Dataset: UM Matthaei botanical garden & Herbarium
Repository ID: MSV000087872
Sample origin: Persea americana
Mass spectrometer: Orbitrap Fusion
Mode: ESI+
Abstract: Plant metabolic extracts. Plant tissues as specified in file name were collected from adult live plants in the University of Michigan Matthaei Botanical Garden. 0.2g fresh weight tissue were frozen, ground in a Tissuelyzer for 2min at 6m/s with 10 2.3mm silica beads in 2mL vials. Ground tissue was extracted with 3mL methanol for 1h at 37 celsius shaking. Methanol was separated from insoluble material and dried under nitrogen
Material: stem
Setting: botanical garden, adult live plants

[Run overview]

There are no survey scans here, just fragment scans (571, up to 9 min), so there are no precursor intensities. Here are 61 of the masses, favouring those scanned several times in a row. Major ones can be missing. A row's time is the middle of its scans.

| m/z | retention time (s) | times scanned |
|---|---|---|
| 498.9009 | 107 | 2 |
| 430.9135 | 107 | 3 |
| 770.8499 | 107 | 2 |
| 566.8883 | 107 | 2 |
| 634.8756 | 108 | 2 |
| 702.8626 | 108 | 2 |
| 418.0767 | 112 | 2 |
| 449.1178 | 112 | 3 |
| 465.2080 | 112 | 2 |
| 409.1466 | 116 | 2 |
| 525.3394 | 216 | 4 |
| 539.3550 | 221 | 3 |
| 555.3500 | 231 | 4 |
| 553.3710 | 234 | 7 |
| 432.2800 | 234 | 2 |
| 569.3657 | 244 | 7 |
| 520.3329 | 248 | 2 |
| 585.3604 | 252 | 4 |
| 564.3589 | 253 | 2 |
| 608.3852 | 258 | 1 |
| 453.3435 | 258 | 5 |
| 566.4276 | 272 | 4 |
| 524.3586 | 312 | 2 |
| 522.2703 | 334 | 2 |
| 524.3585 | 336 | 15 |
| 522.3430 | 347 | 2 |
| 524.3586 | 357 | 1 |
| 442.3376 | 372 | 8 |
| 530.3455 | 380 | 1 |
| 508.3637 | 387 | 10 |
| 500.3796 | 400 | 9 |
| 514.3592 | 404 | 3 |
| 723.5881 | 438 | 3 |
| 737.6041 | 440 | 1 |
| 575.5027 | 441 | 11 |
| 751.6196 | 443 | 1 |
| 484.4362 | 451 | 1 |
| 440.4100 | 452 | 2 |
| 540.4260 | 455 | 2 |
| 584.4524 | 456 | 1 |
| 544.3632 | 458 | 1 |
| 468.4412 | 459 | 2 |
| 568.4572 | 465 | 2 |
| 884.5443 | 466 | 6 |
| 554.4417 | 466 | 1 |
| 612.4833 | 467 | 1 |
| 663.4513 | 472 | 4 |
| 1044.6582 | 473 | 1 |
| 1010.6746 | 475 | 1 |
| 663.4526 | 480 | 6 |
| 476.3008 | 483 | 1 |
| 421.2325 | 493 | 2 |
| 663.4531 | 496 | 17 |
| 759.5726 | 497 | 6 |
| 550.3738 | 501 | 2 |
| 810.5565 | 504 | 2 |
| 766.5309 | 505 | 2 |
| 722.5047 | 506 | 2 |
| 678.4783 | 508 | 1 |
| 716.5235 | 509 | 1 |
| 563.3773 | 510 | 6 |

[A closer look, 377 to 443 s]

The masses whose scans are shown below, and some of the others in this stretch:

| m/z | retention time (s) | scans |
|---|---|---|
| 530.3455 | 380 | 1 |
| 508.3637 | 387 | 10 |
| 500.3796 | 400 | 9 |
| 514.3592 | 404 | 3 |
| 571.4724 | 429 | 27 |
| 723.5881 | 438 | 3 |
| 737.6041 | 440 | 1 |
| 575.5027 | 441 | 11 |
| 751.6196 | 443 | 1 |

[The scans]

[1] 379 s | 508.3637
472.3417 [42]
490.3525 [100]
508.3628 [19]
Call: Best ion formula, uncertain: C29H50NO6+. (p = 0.84).
Peak assignments:
- 472.3417: C29H46NO4+ (loss of 2 H2O)
- 490.3525: C29H48NO5+ (loss of H2O)
- 508.3628: precursor

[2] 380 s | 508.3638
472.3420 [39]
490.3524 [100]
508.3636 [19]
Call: Best ion formula, uncertain: C29H50NO6+. (p = 0.84).
Peak assignments:
- 472.3420: C29H46NO4+ (loss of 2 H2O)
- 490.3524: C29H48NO5+ (loss of H2O)
- 508.3636: precursor

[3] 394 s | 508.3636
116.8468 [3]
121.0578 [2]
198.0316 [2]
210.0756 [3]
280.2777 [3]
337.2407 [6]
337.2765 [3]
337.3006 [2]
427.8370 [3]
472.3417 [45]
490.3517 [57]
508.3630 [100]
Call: Best ion formula, uncertain: C29H50NO6+. (p = 0.68).
Peak assignments:
- 210.0756: C10H12NO4+
- 472.3417: C29H46NO4+ (loss of 2 H2O)
- 490.3517: C29H48NO5+ (loss of H2O)
- 508.3630: precursor

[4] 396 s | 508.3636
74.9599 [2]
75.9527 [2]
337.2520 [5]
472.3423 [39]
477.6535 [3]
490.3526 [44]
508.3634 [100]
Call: Best ion formula, uncertain: C29H50NO6+. (p = 0.71).
Peak assignments:
- 472.3423: C29H46NO4+ (loss of 2 H2O)
- 490.3526: C29H48NO5+ (loss of H2O)
- 508.3634: precursor
Candidates for C29H49NO6 [M+H]+, with the chance of each:
- CCOC(=O)OCC(=N)CC(C)C1CCC2C3C(O)C(CC)C4CC(O)CCC4(C)C3C(O)CC12C 0.05
- CC(CCC(=O)NCCCCC(=O)O)C1CCC2C3C(O)C(O)C4CC(O)CCC4(C)C3CCC12C (in silico) 0.04
- CCOC(=O)CN(C)C(=O)CCC(C)C1CCC2C3C(O)C(O)C4CC(O)CCC4(C)C3CCC12C 0.04
- other 0.87

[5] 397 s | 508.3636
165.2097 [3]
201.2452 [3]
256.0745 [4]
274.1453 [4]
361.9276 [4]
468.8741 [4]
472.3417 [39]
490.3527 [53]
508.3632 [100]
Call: Best ion formula, uncertain: C29H50NO6+. (p = 0.82).
Peak assignments:
- 274.1453: C16H20NO3+
- 472.3417: C29H46NO4+ (loss of 2 H2O)
- 490.3527: C29H48NO5+ (loss of H2O)
- 508.3632: precursor

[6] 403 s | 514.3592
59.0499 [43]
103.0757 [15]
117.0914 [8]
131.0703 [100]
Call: Ion C24H52NO10+, likely [M+NH4]+ of C24H48O10; structure open. (p = 0.98).
Peak assignments:
- 59.0499: C3H7O+
- 103.0757: C5H11O2+
- 117.0914: C6H13O2+
- 131.0703: C6H11O3+
Candidates for C24H48O10 [M+NH4]+, with the chance of each:
- CC(O)COC(C)COC(C)COC(C)COC(C)COC(C)COC(C)COC(C)C(=O)O (in silico) 0.16
- CC(O)COC(C)COC(C)COC(C)C(=O)OC(C)COC(C)COC(C)COC(C)CO 0.08
- CC(O)COC(C)COC(C)COC(C)COC(C)COC(C)COC(C)COCCC(=O)O 0.04
- other 0.72

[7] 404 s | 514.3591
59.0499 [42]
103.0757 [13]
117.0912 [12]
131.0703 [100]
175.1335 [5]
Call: Ion C24H52NO10+, likely [M+NH4]+ of C24H48O10; structure open. (p = 0.98).
Peak assignments:
- 59.0499: C3H7O+
- 103.0757: C5H11O2+
- 117.0912: C6H13O2+
- 131.0703: C6H11O3+
- 175.1335: C9H19O3+
Candidates for C24H48O10 [M+NH4]+, with the chance of each:
- CC(O)COC(C)COC(C)COC(C)COC(C)COC(C)COC(C)COC(C)C(=O)O (in silico) 0.16
- CC(O)COC(C)COC(C)COC(C)C(=O)OC(C)COC(C)COC(C)COC(C)CO 0.08
- CC(O)COC(C)COC(C)COC(C)COC(C)COC(C)COC(C)COCCC(=O)O 0.04
- other 0.72

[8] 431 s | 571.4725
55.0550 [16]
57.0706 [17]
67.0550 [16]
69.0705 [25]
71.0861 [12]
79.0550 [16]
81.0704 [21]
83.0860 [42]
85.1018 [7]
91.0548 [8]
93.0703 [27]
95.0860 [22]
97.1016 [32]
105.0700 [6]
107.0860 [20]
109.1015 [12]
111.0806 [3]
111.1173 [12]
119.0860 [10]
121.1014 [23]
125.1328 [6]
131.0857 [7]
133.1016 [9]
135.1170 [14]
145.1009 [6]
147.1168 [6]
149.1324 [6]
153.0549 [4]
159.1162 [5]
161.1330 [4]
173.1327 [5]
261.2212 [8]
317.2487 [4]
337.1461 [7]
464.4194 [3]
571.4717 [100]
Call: The ion is C37H63O4+. (p = 0.99). Likely class: Glycerolipids.
Peak assignments:
- 55.0550: C4H7+
- 57.0706: C4H9+
- 67.0550: C5H7+
- 69.0705: C5H9+
- 71.0861: C5H11+
- 79.0550: C6H7+
- 81.0704: C6H9+
- 83.0860: C6H11+
- 85.1018: C6H13+
- 91.0548: C7H7+
- 93.0703: C7H9+
- 95.0860: C7H11+
- 97.1016: C7H13+
- 105.0700: C8H9+
- 107.0860: C8H11+
- 109.1015: C8H13+
- 111.0806: C7H11O+
- 111.1173: C8H15+
- 119.0860: C9H11+
- 121.1014: C9H13+
- 125.1328: C9H17+
- 131.0857: C10H11+
- 133.1016: C10H13+
- 135.1170: C10H15+
- 145.1009: C11H13+
- 147.1168: C11H15+
- 149.1324: C11H17+
- 153.0549: C8H9O3+
- 159.1162: C12H15+
- 161.1330: C12H17+
- 173.1327: C13H17+
- 261.2212: C18H29O+
- 317.2487: C21H33O2+
- 571.4717: precursor

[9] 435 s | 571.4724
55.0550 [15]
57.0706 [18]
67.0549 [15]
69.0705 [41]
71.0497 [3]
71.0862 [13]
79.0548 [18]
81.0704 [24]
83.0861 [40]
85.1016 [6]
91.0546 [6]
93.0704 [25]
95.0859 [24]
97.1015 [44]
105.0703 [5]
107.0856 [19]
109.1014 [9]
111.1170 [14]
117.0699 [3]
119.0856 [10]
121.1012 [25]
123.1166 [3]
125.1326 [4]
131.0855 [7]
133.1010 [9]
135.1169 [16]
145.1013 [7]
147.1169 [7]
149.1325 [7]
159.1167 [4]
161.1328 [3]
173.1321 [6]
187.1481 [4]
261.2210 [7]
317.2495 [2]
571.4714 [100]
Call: The ion is C37H63O4+. (p = 0.99). Likely class: Glycerolipids.
Peak assignments:
- 55.0550: C4H7+
- 57.0706: C4H9+
- 67.0549: C5H7+
- 69.0705: C5H9+
- 71.0497: C4H7O+
- 71.0862: C5H11+
- 79.0548: C6H7+
- 81.0704: C6H9+
- 83.0861: C6H11+
- 85.1016: C6H13+
- 91.0546: C7H7+
- 93.0704: C7H9+
- 95.0859: C7H11+
- 97.1015: C7H13+
- 105.0703: C8H9+
- 107.0856: C8H11+
- 109.1014: C8H13+
- 111.1170: C8H15+
- 117.0699: C9H9+
- 119.0856: C9H11+
- 121.1012: C9H13+
- 123.1166: C9H15+
- 125.1326: C9H17+
- 131.0855: C10H11+
- 133.1010: C10H13+
- 135.1169: C10H15+
- 145.1013: C11H13+
- 147.1169: C11H15+
- 149.1325: C11H17+
- 159.1167: C12H15+
- 161.1328: C12H17+
- 173.1321: C13H17+
- 187.1481: C14H19+
- 261.2210: C18H29O+
- 317.2495: C21H33O2+
- 571.4714: precursor

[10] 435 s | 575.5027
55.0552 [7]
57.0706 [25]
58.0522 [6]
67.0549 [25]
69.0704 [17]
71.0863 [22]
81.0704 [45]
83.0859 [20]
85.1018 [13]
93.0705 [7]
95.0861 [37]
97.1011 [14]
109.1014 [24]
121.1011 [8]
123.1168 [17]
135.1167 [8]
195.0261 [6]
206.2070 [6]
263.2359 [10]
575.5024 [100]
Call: Ion C37H67O4+, likely [M+H-H2O]+ of C37H68O5; structure open. (p = 0.92). Likely class: Glycerolipids.
Peak assignments:
- 55.0552: C4H7+
- 57.0706: C4H9+
- 67.0549: C5H7+
- 69.0704: C5H9+
- 71.0863: C5H11+
- 81.0704: C6H9+
- 83.0859: C6H11+
- 85.1018: C6H13+
- 93.0705: C7H9+
- 95.0861: C7H11+
- 97.1011: C7H13+
- 109.1014: C8H13+
- 121.1011: C9H13+
- 123.1168: C9H15+
- 135.1167: C10H15+
- 263.2359: C18H31O+
- 575.5024: precursor

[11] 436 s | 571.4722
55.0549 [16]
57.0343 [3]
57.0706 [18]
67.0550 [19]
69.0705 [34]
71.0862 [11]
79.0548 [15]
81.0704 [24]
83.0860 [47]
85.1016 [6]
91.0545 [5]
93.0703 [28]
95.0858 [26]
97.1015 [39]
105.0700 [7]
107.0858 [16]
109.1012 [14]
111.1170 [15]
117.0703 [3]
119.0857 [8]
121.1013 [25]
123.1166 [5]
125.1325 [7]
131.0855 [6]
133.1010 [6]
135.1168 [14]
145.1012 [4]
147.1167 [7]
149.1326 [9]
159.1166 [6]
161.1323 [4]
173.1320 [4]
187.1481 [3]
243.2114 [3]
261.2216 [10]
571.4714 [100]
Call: The ion is C37H63O4+. (p = 0.99). Likely class: Glycerolipids.
Peak assignments:
- 55.0549: C4H7+
- 57.0343: C3H5O+
- 57.0706: C4H9+
- 67.0550: C5H7+
- 69.0705: C5H9+
- 71.0862: C5H11+
- 79.0548: C6H7+
- 81.0704: C6H9+
- 83.0860: C6H11+
- 85.1016: C6H13+
- 91.0545: C7H7+
- 93.0703: C7H9+
- 95.0858: C7H11+
- 97.1015: C7H13+
- 105.0700: C8H9+
- 107.0858: C8H11+
- 109.1012: C8H13+
- 111.1170: C8H15+
- 117.0703: C9H9+
- 119.0857: C9H11+
- 121.1013: C9H13+
- 123.1166: C9H15+
- 125.1325: C9H17+
- 131.0855: C10H11+
- 133.1010: C10H13+
- 135.1168: C10H15+
- 145.1012: C11H13+
- 147.1167: C11H15+
- 149.1326: C11H17+
- 159.1166: C12H15+
- 161.1323: C12H17+
- 173.1320: C13H17+
- 187.1481: C14H19+
- 243.2114: C18H27+
- 261.2216: C18H29O+
- 571.4714: precursor

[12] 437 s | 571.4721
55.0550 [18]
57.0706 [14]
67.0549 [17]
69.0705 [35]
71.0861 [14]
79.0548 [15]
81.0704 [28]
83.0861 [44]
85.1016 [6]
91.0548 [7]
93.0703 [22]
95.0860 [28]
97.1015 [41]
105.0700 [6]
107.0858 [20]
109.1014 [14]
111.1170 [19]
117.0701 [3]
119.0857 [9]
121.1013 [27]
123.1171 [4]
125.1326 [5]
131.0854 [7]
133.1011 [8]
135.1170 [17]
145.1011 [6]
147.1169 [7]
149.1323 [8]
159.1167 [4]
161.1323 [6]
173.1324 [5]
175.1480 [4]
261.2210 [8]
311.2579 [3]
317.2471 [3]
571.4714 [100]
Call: The ion is C37H63O4+. (p = 0.99). Likely class: Glycerolipids.
Peak assignments:
- 55.0550: C4H7+
- 57.0706: C4H9+
- 67.0549: C5H7+
- 69.0705: C5H9+
- 71.0861: C5H11+
- 79.0548: C6H7+
- 81.0704: C6H9+
- 83.0861: C6H11+
- 85.1016: C6H13+
- 91.0548: C7H7+
- 93.0703: C7H9+
- 95.0860: C7H11+
- 97.1015: C7H13+
- 105.0700: C8H9+
- 107.0858: C8H11+
- 109.1014: C8H13+
- 111.1170: C8H15+
- 117.0701: C9H9+
- 119.0857: C9H11+
- 121.1013: C9H13+
- 123.1171: C9H15+
- 125.1326: C9H17+
- 131.0854: C10H11+
- 133.1011: C10H13+
- 135.1170: C10H15+
- 145.1011: C11H13+
- 147.1169: C11H15+
- 149.1323: C11H17+
- 159.1167: C12H15+
- 161.1323: C12H17+
- 173.1324: C13H17+
- 175.1480: C13H19+
- 261.2210: C18H29O+
- 311.2579: C19H35O3+
- 317.2471: C21H33O2+
- 571.4714: precursor

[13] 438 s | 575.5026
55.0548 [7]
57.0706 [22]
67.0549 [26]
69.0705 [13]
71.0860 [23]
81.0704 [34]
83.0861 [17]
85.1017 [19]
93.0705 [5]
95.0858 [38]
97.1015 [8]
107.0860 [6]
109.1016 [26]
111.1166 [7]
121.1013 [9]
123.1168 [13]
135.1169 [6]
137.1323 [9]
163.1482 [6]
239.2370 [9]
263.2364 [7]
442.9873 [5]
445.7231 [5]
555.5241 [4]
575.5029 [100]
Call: Ion C37H67O4+, likely [M+H-H2O]+ of C37H68O5; structure open. (p = 0.94). Likely class: Glycerolipids.
Peak assignments:
- 55.0548: C4H7+
- 57.0706: C4H9+
- 67.0549: C5H7+
- 69.0705: C5H9+
- 71.0860: C5H11+
- 81.0704: C6H9+
- 83.0861: C6H11+
- 85.1017: C6H13+
- 93.0705: C7H9+
- 95.0858: C7H11+
- 97.1015: C7H13+
- 107.0860: C8H11+
- 109.1016: C8H13+
- 111.1166: C8H15+
- 121.1013: C9H13+
- 123.1168: C9H15+
- 135.1169: C10H15+
- 137.1323: C10H17+
- 163.1482: C12H19+
- 239.2370: C16H31O+
- 263.2364: C18H31O+
- 575.5029: precursor

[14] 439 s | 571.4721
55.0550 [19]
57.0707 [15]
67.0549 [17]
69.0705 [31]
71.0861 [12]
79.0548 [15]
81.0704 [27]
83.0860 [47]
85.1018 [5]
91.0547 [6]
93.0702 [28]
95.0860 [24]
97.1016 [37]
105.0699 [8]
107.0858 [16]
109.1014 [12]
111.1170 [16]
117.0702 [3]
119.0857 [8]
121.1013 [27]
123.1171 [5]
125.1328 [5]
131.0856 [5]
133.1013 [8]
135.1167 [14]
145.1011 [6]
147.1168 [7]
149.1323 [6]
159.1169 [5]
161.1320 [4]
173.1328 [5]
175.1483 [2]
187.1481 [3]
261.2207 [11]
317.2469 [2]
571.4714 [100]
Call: The ion is C37H63O4+. (p = 0.99). Likely class: Glycerolipids.
Peak assignments:
- 55.0550: C4H7+
- 57.0707: C4H9+
- 67.0549: C5H7+
- 69.0705: C5H9+
- 71.0861: C5H11+
- 79.0548: C6H7+
- 81.0704: C6H9+
- 83.0860: C6H11+
- 85.1018: C6H13+
- 91.0547: C7H7+
- 93.0702: C7H9+
- 95.0860: C7H11+
- 97.1016: C7H13+
- 105.0699: C8H9+
- 107.0858: C8H11+
- 109.1014: C8H13+
- 111.1170: C8H15+
- 117.0702: C9H9+
- 119.0857: C9H11+
- 121.1013: C9H13+
- 123.1171: C9H15+
- 125.1328: C9H17+
- 131.0856: C10H11+
- 133.1013: C10H13+
- 135.1167: C10H15+
- 145.1011: C11H13+
- 147.1168: C11H15+
- 149.1323: C11H17+
- 159.1169: C12H15+
- 161.1320: C12H17+
- 173.1328: C13H17+
- 175.1483: C13H19+
- 187.1481: C14H19+
- 261.2207: C18H29O+
- 317.2469: C21H33O2+
- 571.4714: precursor

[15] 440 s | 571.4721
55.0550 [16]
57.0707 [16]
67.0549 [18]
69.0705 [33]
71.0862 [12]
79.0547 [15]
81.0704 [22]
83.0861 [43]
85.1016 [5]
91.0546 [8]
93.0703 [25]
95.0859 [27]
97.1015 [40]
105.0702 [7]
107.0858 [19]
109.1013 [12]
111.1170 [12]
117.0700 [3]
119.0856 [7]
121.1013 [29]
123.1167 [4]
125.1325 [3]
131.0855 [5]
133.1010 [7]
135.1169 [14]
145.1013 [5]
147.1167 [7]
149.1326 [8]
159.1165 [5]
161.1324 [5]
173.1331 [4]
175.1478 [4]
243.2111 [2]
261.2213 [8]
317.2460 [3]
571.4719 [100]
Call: The ion is C37H63O4+. (p = 0.99). Likely class: Glycerolipids.
Peak assignments:
- 55.0550: C4H7+
- 57.0707: C4H9+
- 67.0549: C5H7+
- 69.0705: C5H9+
- 71.0862: C5H11+
- 79.0547: C6H7+
- 81.0704: C6H9+
- 83.0861: C6H11+
- 85.1016: C6H13+
- 91.0546: C7H7+
- 93.0703: C7H9+
- 95.0859: C7H11+
- 97.1015: C7H13+
- 105.0702: C8H9+
- 107.0858: C8H11+
- 109.1013: C8H13+
- 111.1170: C8H15+
- 117.0700: C9H9+
- 119.0856: C9H11+
- 121.1013: C9H13+
- 123.1167: C9H15+
- 125.1325: C9H17+
- 131.0855: C10H11+
- 133.1010: C10H13+
- 135.1169: C10H15+
- 145.1013: C11H13+
- 147.1167: C11H15+
- 149.1326: C11H17+
- 159.1165: C12H15+
- 161.1324: C12H17+
- 173.1331: C13H17+
- 175.1478: C13H19+
- 243.2111: C18H27+
- 261.2213: C18H29O+
- 571.4719: precursor

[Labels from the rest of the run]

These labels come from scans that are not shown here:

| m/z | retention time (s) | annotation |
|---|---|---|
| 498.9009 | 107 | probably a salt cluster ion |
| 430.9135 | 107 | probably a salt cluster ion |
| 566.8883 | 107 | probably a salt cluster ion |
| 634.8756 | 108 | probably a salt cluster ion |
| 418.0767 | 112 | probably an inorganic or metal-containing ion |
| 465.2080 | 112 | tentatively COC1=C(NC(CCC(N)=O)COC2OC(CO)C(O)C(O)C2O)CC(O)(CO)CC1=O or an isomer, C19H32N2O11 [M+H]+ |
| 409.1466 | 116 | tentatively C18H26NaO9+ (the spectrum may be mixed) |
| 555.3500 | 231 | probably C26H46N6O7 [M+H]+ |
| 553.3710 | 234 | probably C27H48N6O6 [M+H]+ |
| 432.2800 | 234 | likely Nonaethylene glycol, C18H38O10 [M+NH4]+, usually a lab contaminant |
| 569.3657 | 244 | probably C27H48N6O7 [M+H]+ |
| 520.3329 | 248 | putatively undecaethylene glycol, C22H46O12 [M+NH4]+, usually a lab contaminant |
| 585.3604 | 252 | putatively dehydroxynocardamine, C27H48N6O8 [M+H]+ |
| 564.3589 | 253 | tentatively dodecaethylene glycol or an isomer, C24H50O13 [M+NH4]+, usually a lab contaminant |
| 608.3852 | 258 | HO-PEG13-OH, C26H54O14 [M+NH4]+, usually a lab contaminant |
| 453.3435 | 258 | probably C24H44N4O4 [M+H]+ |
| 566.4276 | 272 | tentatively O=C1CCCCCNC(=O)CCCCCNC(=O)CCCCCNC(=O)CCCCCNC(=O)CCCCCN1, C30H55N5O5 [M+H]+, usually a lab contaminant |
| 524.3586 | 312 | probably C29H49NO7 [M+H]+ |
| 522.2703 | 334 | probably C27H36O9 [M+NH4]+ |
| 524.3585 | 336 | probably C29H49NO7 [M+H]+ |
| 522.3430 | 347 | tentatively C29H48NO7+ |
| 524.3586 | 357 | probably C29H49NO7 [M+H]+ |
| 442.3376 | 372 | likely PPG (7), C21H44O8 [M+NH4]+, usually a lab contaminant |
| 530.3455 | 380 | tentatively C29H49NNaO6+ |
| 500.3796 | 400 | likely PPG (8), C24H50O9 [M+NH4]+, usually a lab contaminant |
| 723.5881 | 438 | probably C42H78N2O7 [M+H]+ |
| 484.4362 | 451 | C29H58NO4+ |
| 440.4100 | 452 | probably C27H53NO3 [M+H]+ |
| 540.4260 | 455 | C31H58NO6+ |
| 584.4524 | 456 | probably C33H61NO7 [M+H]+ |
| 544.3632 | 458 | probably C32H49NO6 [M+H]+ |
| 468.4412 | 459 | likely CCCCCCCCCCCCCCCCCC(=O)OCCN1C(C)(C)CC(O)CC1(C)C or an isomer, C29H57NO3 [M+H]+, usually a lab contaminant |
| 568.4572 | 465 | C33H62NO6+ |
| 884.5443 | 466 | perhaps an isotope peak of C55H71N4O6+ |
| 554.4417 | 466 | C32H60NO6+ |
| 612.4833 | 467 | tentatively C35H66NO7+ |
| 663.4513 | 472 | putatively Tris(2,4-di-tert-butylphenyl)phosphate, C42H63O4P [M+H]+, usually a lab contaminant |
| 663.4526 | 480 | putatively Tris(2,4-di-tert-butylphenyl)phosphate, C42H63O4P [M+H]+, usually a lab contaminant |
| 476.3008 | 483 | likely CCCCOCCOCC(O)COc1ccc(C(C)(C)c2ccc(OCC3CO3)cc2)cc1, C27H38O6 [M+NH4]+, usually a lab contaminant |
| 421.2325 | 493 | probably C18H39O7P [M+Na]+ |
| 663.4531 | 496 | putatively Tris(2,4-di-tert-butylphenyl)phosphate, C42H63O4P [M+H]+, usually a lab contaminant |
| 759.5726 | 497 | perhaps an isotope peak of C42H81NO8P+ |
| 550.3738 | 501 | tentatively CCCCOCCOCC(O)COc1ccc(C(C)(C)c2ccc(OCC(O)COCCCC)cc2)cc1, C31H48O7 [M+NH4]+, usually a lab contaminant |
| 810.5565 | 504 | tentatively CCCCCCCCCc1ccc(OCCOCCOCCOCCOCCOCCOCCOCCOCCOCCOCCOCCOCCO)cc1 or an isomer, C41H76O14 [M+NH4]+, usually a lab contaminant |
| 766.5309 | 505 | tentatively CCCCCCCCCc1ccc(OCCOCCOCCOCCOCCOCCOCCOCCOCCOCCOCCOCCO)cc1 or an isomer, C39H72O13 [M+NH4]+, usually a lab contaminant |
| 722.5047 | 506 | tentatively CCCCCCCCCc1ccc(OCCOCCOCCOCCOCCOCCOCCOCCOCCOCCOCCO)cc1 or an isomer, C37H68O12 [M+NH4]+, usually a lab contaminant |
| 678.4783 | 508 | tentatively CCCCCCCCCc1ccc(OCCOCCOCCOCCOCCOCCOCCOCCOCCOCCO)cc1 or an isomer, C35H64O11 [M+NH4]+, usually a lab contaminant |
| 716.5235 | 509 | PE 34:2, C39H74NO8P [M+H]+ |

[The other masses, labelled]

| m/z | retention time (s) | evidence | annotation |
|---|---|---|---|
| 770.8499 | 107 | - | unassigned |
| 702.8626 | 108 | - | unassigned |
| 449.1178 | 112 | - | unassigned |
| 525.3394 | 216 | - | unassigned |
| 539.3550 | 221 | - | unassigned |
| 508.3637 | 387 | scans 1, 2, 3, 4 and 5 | tentatively C29H50NO6+ |
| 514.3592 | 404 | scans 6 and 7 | probably C24H48O10 [M+NH4]+ |
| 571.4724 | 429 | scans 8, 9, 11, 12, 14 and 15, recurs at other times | C37H63O4+ (perhaps background, or a peak's tail) |
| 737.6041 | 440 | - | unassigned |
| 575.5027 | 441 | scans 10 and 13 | probably C37H68O5 [M+H-H2O]+ |
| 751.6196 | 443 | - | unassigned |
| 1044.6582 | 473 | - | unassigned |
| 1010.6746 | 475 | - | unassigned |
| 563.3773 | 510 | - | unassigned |